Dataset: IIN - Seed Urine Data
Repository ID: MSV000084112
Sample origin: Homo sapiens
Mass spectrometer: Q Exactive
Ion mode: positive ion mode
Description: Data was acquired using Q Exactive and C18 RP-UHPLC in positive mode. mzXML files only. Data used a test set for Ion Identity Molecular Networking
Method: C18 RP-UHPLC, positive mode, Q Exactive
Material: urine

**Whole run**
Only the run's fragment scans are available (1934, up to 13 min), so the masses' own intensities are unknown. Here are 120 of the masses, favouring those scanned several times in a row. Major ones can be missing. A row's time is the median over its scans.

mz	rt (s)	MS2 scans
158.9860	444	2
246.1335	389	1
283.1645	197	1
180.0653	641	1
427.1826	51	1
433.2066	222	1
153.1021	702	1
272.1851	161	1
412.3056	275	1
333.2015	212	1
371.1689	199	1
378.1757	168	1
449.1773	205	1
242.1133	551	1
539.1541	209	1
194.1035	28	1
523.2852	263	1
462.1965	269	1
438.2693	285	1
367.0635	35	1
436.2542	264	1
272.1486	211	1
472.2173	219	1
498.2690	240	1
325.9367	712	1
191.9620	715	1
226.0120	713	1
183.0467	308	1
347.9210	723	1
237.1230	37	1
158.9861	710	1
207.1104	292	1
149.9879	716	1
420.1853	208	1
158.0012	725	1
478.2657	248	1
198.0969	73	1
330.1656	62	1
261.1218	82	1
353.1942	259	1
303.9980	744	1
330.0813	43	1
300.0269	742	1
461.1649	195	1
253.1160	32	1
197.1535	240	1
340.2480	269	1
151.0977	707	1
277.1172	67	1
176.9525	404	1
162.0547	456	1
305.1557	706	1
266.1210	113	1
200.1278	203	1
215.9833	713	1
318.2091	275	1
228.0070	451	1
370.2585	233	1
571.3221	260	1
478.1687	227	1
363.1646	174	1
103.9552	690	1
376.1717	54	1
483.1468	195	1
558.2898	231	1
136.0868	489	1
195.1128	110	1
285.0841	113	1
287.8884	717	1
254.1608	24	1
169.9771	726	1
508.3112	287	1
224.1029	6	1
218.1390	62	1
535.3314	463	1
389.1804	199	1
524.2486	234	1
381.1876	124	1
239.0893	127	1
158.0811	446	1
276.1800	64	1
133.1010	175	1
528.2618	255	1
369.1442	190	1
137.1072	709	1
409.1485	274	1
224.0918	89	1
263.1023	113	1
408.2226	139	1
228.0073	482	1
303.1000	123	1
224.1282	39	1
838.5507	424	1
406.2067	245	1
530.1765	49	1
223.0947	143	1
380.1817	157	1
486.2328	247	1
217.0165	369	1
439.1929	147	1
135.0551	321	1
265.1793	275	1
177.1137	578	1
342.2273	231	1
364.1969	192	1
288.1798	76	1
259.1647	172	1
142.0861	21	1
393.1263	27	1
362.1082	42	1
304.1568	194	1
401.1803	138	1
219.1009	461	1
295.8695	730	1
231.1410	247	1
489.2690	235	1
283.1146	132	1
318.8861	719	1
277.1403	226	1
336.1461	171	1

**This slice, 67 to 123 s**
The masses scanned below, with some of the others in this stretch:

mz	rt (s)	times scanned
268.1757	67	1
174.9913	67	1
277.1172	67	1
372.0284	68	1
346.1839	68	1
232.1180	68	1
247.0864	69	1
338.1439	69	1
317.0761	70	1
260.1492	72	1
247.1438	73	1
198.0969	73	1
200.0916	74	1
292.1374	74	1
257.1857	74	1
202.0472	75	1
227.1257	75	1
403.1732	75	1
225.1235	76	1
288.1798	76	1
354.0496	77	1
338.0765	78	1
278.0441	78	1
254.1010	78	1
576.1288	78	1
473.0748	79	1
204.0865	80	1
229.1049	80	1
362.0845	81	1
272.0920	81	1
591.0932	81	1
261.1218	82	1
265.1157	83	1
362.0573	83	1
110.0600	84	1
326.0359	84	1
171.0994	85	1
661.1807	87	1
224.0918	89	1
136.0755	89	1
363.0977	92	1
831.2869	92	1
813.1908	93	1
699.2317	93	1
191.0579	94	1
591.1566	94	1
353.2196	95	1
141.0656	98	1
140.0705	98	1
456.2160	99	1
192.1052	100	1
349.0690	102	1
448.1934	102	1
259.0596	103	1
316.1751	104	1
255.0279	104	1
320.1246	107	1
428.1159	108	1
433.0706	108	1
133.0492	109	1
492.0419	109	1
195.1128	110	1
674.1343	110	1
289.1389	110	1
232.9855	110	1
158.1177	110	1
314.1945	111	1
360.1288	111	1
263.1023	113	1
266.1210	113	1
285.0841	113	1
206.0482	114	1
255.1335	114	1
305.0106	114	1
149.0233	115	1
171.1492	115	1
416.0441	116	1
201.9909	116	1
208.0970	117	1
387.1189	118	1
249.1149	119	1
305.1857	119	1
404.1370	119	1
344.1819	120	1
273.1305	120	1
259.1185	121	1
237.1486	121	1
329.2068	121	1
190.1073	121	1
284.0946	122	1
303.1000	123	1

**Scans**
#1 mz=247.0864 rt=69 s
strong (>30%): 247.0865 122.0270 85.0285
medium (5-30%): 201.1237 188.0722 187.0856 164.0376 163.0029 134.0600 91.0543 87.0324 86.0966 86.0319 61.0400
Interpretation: Best ion formula, uncertain: C16H11N2O+. This ion alone may not settle the call.

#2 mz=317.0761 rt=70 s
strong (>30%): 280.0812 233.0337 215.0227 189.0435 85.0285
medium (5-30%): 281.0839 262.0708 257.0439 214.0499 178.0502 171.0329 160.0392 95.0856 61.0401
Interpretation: Small ions: 95.0856 C7H11+, 85.0285 C4H5O2+.

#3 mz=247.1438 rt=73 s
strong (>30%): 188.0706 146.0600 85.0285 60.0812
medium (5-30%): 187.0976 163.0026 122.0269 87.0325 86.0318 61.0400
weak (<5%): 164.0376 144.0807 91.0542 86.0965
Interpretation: [M]+ of C14H19N2O2, probably Hypaphorine, C[N+](C)(C)C(Cc1c[nH]c2ccccc12)C(=O)O. Confidence 0.85.
Structure candidates for C14H19N2O2 [M]+, most likely first:
  85% Hypaphorine, C[N+](C)(C)C(Cc1c[nH]c2ccccc12)C(=O)O
  15% something else
Peaks:
  m/z 60.0812 C3H10N+ protonated trimethylamine
  m/z 85.0285 C4H5O2+
  m/z 86.0965 C5H12N+
  m/z 91.0542 C7H7+
  m/z 144.0807 C10H10N+
  m/z 146.0600 C9H8NO+
  m/z 188.0706 C11H10NO2+

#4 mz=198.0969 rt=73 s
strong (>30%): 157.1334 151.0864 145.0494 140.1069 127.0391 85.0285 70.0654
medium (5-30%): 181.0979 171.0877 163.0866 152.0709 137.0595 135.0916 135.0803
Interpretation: The ion is C6H16NO6+.

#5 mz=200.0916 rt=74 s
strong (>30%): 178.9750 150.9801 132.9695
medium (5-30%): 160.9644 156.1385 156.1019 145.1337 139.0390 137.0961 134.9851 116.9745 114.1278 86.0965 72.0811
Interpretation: Best ion formula, uncertain: C9H14NO4+. This ion alone may not settle the call. Some main peaks are unassigned, so the spectrum may be mixed.

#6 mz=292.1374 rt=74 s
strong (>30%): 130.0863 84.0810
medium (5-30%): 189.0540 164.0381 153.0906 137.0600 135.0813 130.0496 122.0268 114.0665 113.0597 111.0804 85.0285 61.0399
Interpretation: Best ion formula, uncertain: C12H22NO7+. Confidence 0.77.
Peaks:
  m/z 84.0810 C5H10N+
  m/z 85.0285 C4H5O2+
  m/z 111.0804 C7H11O+
  m/z 113.0597 C6H9O2+
  m/z 130.0496 C5H8NO3+
  m/z 130.0863 C6H12NO2+
  m/z 135.0813 C9H11O+
  m/z 137.0600 C8H9O2+
  m/z 153.0906 C9H13O2+
  m/z 189.0540 C11H9O3+

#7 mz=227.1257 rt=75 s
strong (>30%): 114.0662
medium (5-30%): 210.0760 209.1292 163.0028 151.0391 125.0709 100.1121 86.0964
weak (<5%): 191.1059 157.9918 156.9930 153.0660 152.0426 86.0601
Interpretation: Possibly a dimer of the ion at 114.0662. Small ions: 114.0662 C4H8N3O+, 86.0964 C5H12N+.

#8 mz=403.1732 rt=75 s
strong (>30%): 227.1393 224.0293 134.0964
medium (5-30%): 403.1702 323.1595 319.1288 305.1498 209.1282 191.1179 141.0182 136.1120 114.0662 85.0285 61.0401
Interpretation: Small ions: 136.1120 C9H14N+, 134.0964 C9H12N+, 114.0662 C4H8N3O+, 85.0285 C4H5O2+.

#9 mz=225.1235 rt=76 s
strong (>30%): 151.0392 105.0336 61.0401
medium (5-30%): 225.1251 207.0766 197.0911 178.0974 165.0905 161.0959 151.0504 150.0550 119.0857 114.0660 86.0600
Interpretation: Best ion formula, uncertain: C11H17N2O3+. Confidence 0.78.
Structure candidates for C11H16N2O3 [M+H]+, most likely first:
  22% Butalbital, C=CCC1(CC(C)C)C(=O)NC(=O)NC1=O
  18% Vinbarbital, CCC=C(C)C1(CC)C(=O)NC(=O)NC1=O
  4% Talbutal, C=CCC1(C(C)CC)C(=O)NC(=O)NC1=O
  4% 5-Allyl-5-butylbarbituric acid, C=CCC1(CCCC)C(=O)NC(=O)NC1=O
  52% something else
Peaks:
  m/z 86.0600 C4H8NO+
  m/z 105.0336 C7H5O+
  m/z 119.0857 C9H11+
  m/z 150.0550 C8H8NO2+
  m/z 151.0392 C8H7O3+
  m/z 151.0504 C7H7N2O2+
  m/z 165.0905 C10H13O2+
  m/z 197.0911 C9H13N2O3+
  m/z 225.1251 C11H17N2O3+ precursor

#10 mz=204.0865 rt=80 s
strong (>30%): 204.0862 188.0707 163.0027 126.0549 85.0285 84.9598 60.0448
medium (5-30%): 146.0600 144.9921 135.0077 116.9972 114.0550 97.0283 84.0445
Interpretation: Best ion formula, uncertain: C8H14NO5+.

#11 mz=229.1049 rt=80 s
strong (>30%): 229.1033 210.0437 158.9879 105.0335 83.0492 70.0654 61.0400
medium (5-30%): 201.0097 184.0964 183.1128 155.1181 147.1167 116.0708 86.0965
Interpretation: Small ions: 155.1181 C8H15N2O+, 86.0965 C5H12N+, 70.0654 C4H8N+. Possible markers: 86.0965 (leucine or isoleucine immonium), 70.0654 (proline immonium).

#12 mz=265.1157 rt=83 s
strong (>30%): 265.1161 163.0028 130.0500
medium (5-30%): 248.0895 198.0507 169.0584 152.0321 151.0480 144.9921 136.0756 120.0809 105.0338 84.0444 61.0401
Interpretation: C11H18N2NaO4+; most likely C11H18N2O4 as [M+Na]+. No structure assigned. Confidence 0.76.
Peaks:
  m/z 84.0444 C4H6NO+
  m/z 105.0338 C7H5O+
  m/z 120.0809 C8H10N+
  m/z 130.0500 C5H8NO3+
  m/z 136.0756 C8H10NO+
  m/z 151.0480 C5H8N2NaO2+
  m/z 152.0321 C5H7NNaO3+
  m/z 169.0584 C5H10N2NaO3+
  m/z 248.0895 C11H15NNaO4+
  m/z 265.1161 C11H18N2NaO4+ precursor

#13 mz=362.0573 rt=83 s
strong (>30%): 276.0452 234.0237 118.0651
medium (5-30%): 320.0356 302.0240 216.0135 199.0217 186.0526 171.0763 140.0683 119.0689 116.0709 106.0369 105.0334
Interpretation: Small ions: 118.0651 C8H8N+, 116.0709 C5H10NO2+.

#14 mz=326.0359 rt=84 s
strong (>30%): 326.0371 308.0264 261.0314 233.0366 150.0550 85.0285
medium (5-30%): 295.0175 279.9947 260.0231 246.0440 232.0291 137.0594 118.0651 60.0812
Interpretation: [M+H]+ of C11H11N5O3S2, probably Urothion, CSc1c(C(O)CO)sc2nc3nc(N)[nH]c(=O)c3nc12. Confidence 0.76.
Structure candidates for C11H11N5O3S2 [M+H]+, most likely first:
  76% Urothion, CSc1c(C(O)CO)sc2nc3nc(N)[nH]c(=O)c3nc12
  24% something else
Peaks:
  m/z 85.0285 C4H5O2+
  m/z 118.0651 C8H8N+
  m/z 137.0594 C8H9O2+
  m/z 150.0550 C8H8NO2+
  m/z 232.0291 C9H6N5OS+
  m/z 233.0366 C9H7N5OS+•
  m/z 246.0440 C10H8N5OS+
  m/z 260.0231 C10H6N5O2S+
  m/z 261.0314 C10H7N5O2S+•
  m/z 279.9947 C9H6N5O2S2+
  m/z 308.0264 C11H10N5O2S2+
  m/z 326.0371 C11H12N5O3S2+ precursor

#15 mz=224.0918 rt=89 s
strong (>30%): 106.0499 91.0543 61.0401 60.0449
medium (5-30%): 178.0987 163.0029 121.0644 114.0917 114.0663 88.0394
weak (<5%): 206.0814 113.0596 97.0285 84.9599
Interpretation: [M+H]+ of C11H13NO4; best candidate, uncertain: phenylacetylserine, O=C(Cc1ccccc1)NC(CO)C(=O)O. Confidence 0.57.
Structure candidates for C11H13NO4 [M+H]+, most likely first:
  57% phenylacetylserine, O=C(Cc1ccccc1)NC(CO)C(=O)O
  43% something else
Peaks:
  m/z 60.0449 C2H6NO+
  m/z 88.0394 C3H6NO2+
  m/z 91.0543 C7H7+
  m/z 106.0499 C3H8NO3+
  m/z 121.0644 C8H9O+
  m/z 206.0814 C11H12NO3+

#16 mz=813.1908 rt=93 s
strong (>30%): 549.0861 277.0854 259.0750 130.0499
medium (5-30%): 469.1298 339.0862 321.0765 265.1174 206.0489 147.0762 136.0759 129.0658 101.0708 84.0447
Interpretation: Small ions: 147.0762 C5H11N2O3+, 136.0759 C8H10NO+, 130.0499 C5H8NO3+, 129.0658 C5H9N2O2+, 101.0708 C4H9N2O+, 84.0447 C4H6NO+. Possible markers: 84.0447 (glutamate or glutamine fragment).

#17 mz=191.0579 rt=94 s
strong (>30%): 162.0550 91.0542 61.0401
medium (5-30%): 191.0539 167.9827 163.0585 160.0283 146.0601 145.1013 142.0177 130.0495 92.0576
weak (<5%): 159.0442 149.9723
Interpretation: Not annotated.

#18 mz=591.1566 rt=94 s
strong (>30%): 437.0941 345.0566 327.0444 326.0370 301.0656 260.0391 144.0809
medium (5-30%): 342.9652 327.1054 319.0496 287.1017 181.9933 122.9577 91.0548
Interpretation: Small ions: 144.0809 C10H10N+, 91.0548 C7H7+.

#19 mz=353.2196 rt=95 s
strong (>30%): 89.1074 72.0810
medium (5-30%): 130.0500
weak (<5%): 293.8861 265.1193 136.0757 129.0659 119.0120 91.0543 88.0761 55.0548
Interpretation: Small ions: 130.0500 C5H8NO3+, 89.1074 C4H13N2+, 72.0810 C4H10N+.

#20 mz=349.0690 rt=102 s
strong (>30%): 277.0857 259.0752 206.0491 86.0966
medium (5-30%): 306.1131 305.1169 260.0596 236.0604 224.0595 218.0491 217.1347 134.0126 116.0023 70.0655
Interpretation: Small ions: 86.0966 C5H12N+, 70.0655 C4H8N+. Possible markers: 86.0966 (leucine or isoleucine immonium), 70.0655 (proline immonium).

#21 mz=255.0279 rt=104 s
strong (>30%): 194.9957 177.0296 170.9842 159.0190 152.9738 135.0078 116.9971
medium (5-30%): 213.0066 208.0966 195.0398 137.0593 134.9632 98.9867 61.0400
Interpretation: Ranked ion formulas (unconfirmed): C9H8ClN4O3+ 0.16.

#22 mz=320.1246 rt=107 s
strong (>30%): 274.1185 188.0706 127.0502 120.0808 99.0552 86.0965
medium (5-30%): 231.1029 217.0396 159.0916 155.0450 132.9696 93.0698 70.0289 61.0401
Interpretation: C15H18N3O5+; most likely C15H17N3O5 as [M+H]+. No structure assigned. Confidence 0.86.
Peaks:
  m/z 70.0289 C3H4NO+
  m/z 86.0965 C5H12N+
  m/z 93.0698 C7H9+
  m/z 99.0552 C4H7N2O+
  m/z 120.0808 C8H10N+
  m/z 127.0502 C5H7N2O2+
  m/z 155.0450 C6H7N2O3+
  m/z 159.0916 C10H11N2+
  m/z 188.0706 C11H10NO2+
  m/z 274.1185 C14H16N3O3+

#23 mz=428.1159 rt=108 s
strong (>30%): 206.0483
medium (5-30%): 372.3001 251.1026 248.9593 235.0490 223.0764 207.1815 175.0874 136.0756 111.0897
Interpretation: Best ion formula, uncertain: C16H23NNaO11+. This ion alone may not settle the call.

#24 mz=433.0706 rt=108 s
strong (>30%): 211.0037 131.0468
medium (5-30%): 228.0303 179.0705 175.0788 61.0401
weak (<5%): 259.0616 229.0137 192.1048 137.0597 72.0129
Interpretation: Ranked ion formulas (unconfirmed): C14H22N2NaO8S2+ 0.09.

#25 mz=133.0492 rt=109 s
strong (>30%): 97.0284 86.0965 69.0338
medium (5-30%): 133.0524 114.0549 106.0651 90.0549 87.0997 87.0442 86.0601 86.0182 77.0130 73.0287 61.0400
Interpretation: Mass differences fit 2 H2O to 97.0284, C2H4O2 to 73.0287, CH2O2 + H2O to 69.0338. Small ions: 87.0442 C4H7O2+, 73.0287 C3H5O2+, 69.0338 C4H5O+.

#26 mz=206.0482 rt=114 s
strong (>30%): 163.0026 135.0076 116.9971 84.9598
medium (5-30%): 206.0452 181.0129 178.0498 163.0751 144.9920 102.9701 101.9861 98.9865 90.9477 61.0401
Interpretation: Best ion formula, uncertain: C7H12NO4S+. This ion alone may not settle the call. Some main peaks are unassigned, so the spectrum may be mixed.

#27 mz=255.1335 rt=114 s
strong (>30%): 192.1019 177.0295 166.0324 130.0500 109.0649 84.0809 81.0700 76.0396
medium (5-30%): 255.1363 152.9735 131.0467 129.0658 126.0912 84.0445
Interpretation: C12H19N2O4+; most likely C12H18N2O4 as [M+H]+. No structure assigned. Confidence 0.77. Class: Carboxylic acids and derivatives.
Structure candidates for C12H18N2O4 [M+H]+, most likely first:
  12% CCC=CC=CC(=O)NC(CCC(N)=O)C(=O)O (in silico)
  88% something else
Peaks:
  m/z 76.0396 C2H6NO2+
  m/z 81.0700 C6H9+
  m/z 84.0445 C4H6NO+
  m/z 84.0809 C5H10N+
  m/z 109.0649 C7H9O+
  m/z 126.0912 C7H12NO+
  m/z 129.0658 C5H9N2O2+
  m/z 130.0500 C5H8NO3+
  m/z 192.1019 C11H14NO2+
  m/z 255.1363 C12H19N2O4+ precursor

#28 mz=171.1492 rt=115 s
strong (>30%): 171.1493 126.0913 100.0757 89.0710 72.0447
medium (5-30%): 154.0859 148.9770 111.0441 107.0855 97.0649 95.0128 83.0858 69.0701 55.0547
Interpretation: C9H19N2O+; most likely C9H18N2O as [M+H]+. No structure assigned. Confidence 0.87.
Peaks:
  m/z 55.0547 C4H7+
  m/z 69.0701 C5H9+
  m/z 72.0447 C3H6NO+
  m/z 83.0858 C6H11+
  m/z 89.0710 C3H9N2O+
  m/z 97.0649 C6H9O+
  m/z 100.0757 C5H10NO+
  m/z 107.0855 C8H11+
  m/z 126.0913 C7H12NO+
  m/z 171.1493 C9H19N2O+ precursor

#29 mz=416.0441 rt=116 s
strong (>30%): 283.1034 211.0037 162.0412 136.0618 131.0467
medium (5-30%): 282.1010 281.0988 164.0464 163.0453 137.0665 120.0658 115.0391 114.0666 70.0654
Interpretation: Small ions: 162.0412 C6H4N5O+, 136.0618 C5H6N5+, 120.0658 C4H10NO3+, 115.0391 C5H7O3+, 70.0654 C4H8N+. Possible markers: 136.0618 (protonated adenine).

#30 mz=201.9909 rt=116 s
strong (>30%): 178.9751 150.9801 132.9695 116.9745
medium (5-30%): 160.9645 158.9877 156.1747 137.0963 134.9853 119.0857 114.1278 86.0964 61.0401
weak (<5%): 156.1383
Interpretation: Likely inorganic or metal-containing ion. Confidence 0.80.

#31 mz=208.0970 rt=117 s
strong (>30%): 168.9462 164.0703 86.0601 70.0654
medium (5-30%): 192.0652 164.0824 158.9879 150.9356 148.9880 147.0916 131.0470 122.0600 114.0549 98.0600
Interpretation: Best ion formula, uncertain: C11H14NO3+. Confidence 0.78.
Peaks:
  m/z 70.0654 C4H8N+
  m/z 86.0601 C4H8NO+
  m/z 98.0600 C5H8NO+
  m/z 114.0549 C5H8NO2+
  m/z 122.0600 C7H8NO+
  m/z 164.0703 C9H10NO2+
  m/z 164.0824 C10H12O2+•
  m/z 192.0652 C10H10NO3+

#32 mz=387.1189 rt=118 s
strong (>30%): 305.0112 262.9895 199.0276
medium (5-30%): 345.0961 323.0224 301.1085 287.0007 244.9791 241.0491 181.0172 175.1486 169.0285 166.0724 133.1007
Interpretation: Small ions: 166.0724 C6H8N5O+, 133.1007 C10H13+.

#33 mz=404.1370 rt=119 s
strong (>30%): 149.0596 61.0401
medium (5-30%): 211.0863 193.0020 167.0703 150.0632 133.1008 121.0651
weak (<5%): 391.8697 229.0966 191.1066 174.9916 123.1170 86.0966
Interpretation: Small ions: 133.1008 C10H13+, 121.0651 C8H9O+.

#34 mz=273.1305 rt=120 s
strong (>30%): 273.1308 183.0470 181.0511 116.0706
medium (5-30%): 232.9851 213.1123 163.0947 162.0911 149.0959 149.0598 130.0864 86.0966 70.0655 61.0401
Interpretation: Small ions: 149.0959 C10H13O+, 130.0864 C6H12NO2+, 116.0706 C5H10NO2+, 86.0966 C5H12N+, 70.0655 C4H8N+.

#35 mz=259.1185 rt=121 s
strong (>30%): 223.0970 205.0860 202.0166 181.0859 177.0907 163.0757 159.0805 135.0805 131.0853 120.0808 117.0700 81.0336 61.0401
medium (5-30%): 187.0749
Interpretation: Mass differences fit 2 H2O to 223.0970, 3 H2O to 205.0860. Small ions: 135.0805 C9H11O+, 131.0853 C10H11+, 120.0808 C8H10N+, 81.0336 C5H5O+. Possible markers: 120.0808 (phenylalanine immonium).

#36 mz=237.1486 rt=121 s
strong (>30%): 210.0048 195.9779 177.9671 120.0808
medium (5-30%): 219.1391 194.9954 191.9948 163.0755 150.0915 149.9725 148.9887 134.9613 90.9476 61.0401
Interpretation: Mass differences fit H2O to 219.1391.

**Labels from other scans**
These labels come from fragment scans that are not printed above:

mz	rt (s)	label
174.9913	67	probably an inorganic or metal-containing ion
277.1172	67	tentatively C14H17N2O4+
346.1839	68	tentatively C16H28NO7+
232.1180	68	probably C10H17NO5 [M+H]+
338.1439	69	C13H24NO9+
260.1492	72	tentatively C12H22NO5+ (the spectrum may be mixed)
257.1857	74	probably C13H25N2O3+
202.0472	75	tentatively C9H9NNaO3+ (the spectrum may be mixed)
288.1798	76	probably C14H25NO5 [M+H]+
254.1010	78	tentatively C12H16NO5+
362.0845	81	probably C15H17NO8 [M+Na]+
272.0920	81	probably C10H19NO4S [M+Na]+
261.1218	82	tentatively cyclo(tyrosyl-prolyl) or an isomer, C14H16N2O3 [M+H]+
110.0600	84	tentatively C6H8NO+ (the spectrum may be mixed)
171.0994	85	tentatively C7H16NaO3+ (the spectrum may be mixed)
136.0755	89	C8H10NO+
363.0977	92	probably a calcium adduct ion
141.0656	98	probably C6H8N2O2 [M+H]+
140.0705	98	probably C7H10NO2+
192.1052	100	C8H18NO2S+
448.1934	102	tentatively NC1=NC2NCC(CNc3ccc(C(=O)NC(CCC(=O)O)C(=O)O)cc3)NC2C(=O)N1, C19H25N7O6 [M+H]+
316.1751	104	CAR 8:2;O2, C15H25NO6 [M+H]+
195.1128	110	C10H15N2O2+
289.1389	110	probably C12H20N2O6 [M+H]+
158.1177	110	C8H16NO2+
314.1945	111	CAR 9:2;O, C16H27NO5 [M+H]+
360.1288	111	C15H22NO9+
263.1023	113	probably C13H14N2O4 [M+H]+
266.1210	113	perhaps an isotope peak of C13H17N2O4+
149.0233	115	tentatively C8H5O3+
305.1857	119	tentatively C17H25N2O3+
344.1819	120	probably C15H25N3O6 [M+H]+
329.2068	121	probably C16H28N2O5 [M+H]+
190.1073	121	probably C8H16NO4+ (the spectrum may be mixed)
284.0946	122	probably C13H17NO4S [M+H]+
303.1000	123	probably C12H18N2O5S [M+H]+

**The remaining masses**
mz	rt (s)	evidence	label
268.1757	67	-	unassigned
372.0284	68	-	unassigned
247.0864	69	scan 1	tentatively C16H11N2O+
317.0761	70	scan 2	unassigned
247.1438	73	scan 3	likely Hypaphorine, C14H19N2O2 [M]+
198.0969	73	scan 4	probably C6H16NO6+
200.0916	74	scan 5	tentatively C9H14NO4+ (the spectrum may be mixed)
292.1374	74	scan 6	tentatively C12H22NO7+
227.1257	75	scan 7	unassigned
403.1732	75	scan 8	unassigned
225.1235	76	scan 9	tentatively C11H17N2O3+
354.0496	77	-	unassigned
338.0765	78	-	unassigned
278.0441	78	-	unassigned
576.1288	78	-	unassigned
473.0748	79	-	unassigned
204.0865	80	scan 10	tentatively C8H14NO5+
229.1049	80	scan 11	unassigned
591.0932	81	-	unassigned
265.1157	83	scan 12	probably C11H18N2O4 [M+Na]+
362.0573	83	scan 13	unassigned
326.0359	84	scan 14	likely Urothion, C11H11N5O3S2 [M+H]+
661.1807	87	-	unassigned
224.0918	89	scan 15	tentatively phenylacetylserine, C11H13NO4 [M+H]+
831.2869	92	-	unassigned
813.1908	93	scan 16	unassigned
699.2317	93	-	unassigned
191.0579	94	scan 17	unassigned
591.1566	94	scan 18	unassigned
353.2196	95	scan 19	unassigned
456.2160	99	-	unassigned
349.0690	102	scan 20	unassigned
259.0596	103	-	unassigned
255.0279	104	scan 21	unassigned
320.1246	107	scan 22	probably C15H17N3O5 [M+H]+
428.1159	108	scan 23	tentatively C16H23NNaO11+
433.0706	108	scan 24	unassigned
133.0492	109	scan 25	unassigned
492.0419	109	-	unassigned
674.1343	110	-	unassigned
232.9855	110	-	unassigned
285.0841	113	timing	probably [M+Na]+ of the molecule that gives 263.1023 (C13H14N2O4)
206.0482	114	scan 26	tentatively C7H12NO4S+ (the spectrum may be mixed)
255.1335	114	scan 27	probably C12H18N2O4 [M+H]+
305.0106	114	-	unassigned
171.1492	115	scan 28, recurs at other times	probably C9H18N2O [M+H]+ (perhaps background, or a peak's tail)
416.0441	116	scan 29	unassigned
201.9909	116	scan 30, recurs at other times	probably an inorganic or metal-containing ion (perhaps background, or a peak's tail)
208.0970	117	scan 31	tentatively C11H14NO3+
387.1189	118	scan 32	unassigned
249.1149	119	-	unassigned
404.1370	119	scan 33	unassigned
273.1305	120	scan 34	unassigned
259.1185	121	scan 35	unassigned
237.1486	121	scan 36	unassigned

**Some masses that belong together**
- At 113 s, 2 masses probably come from one molecule, C13H14N2O4: 263.1023 [M+H]+ and 285.0841 [M+Na]+.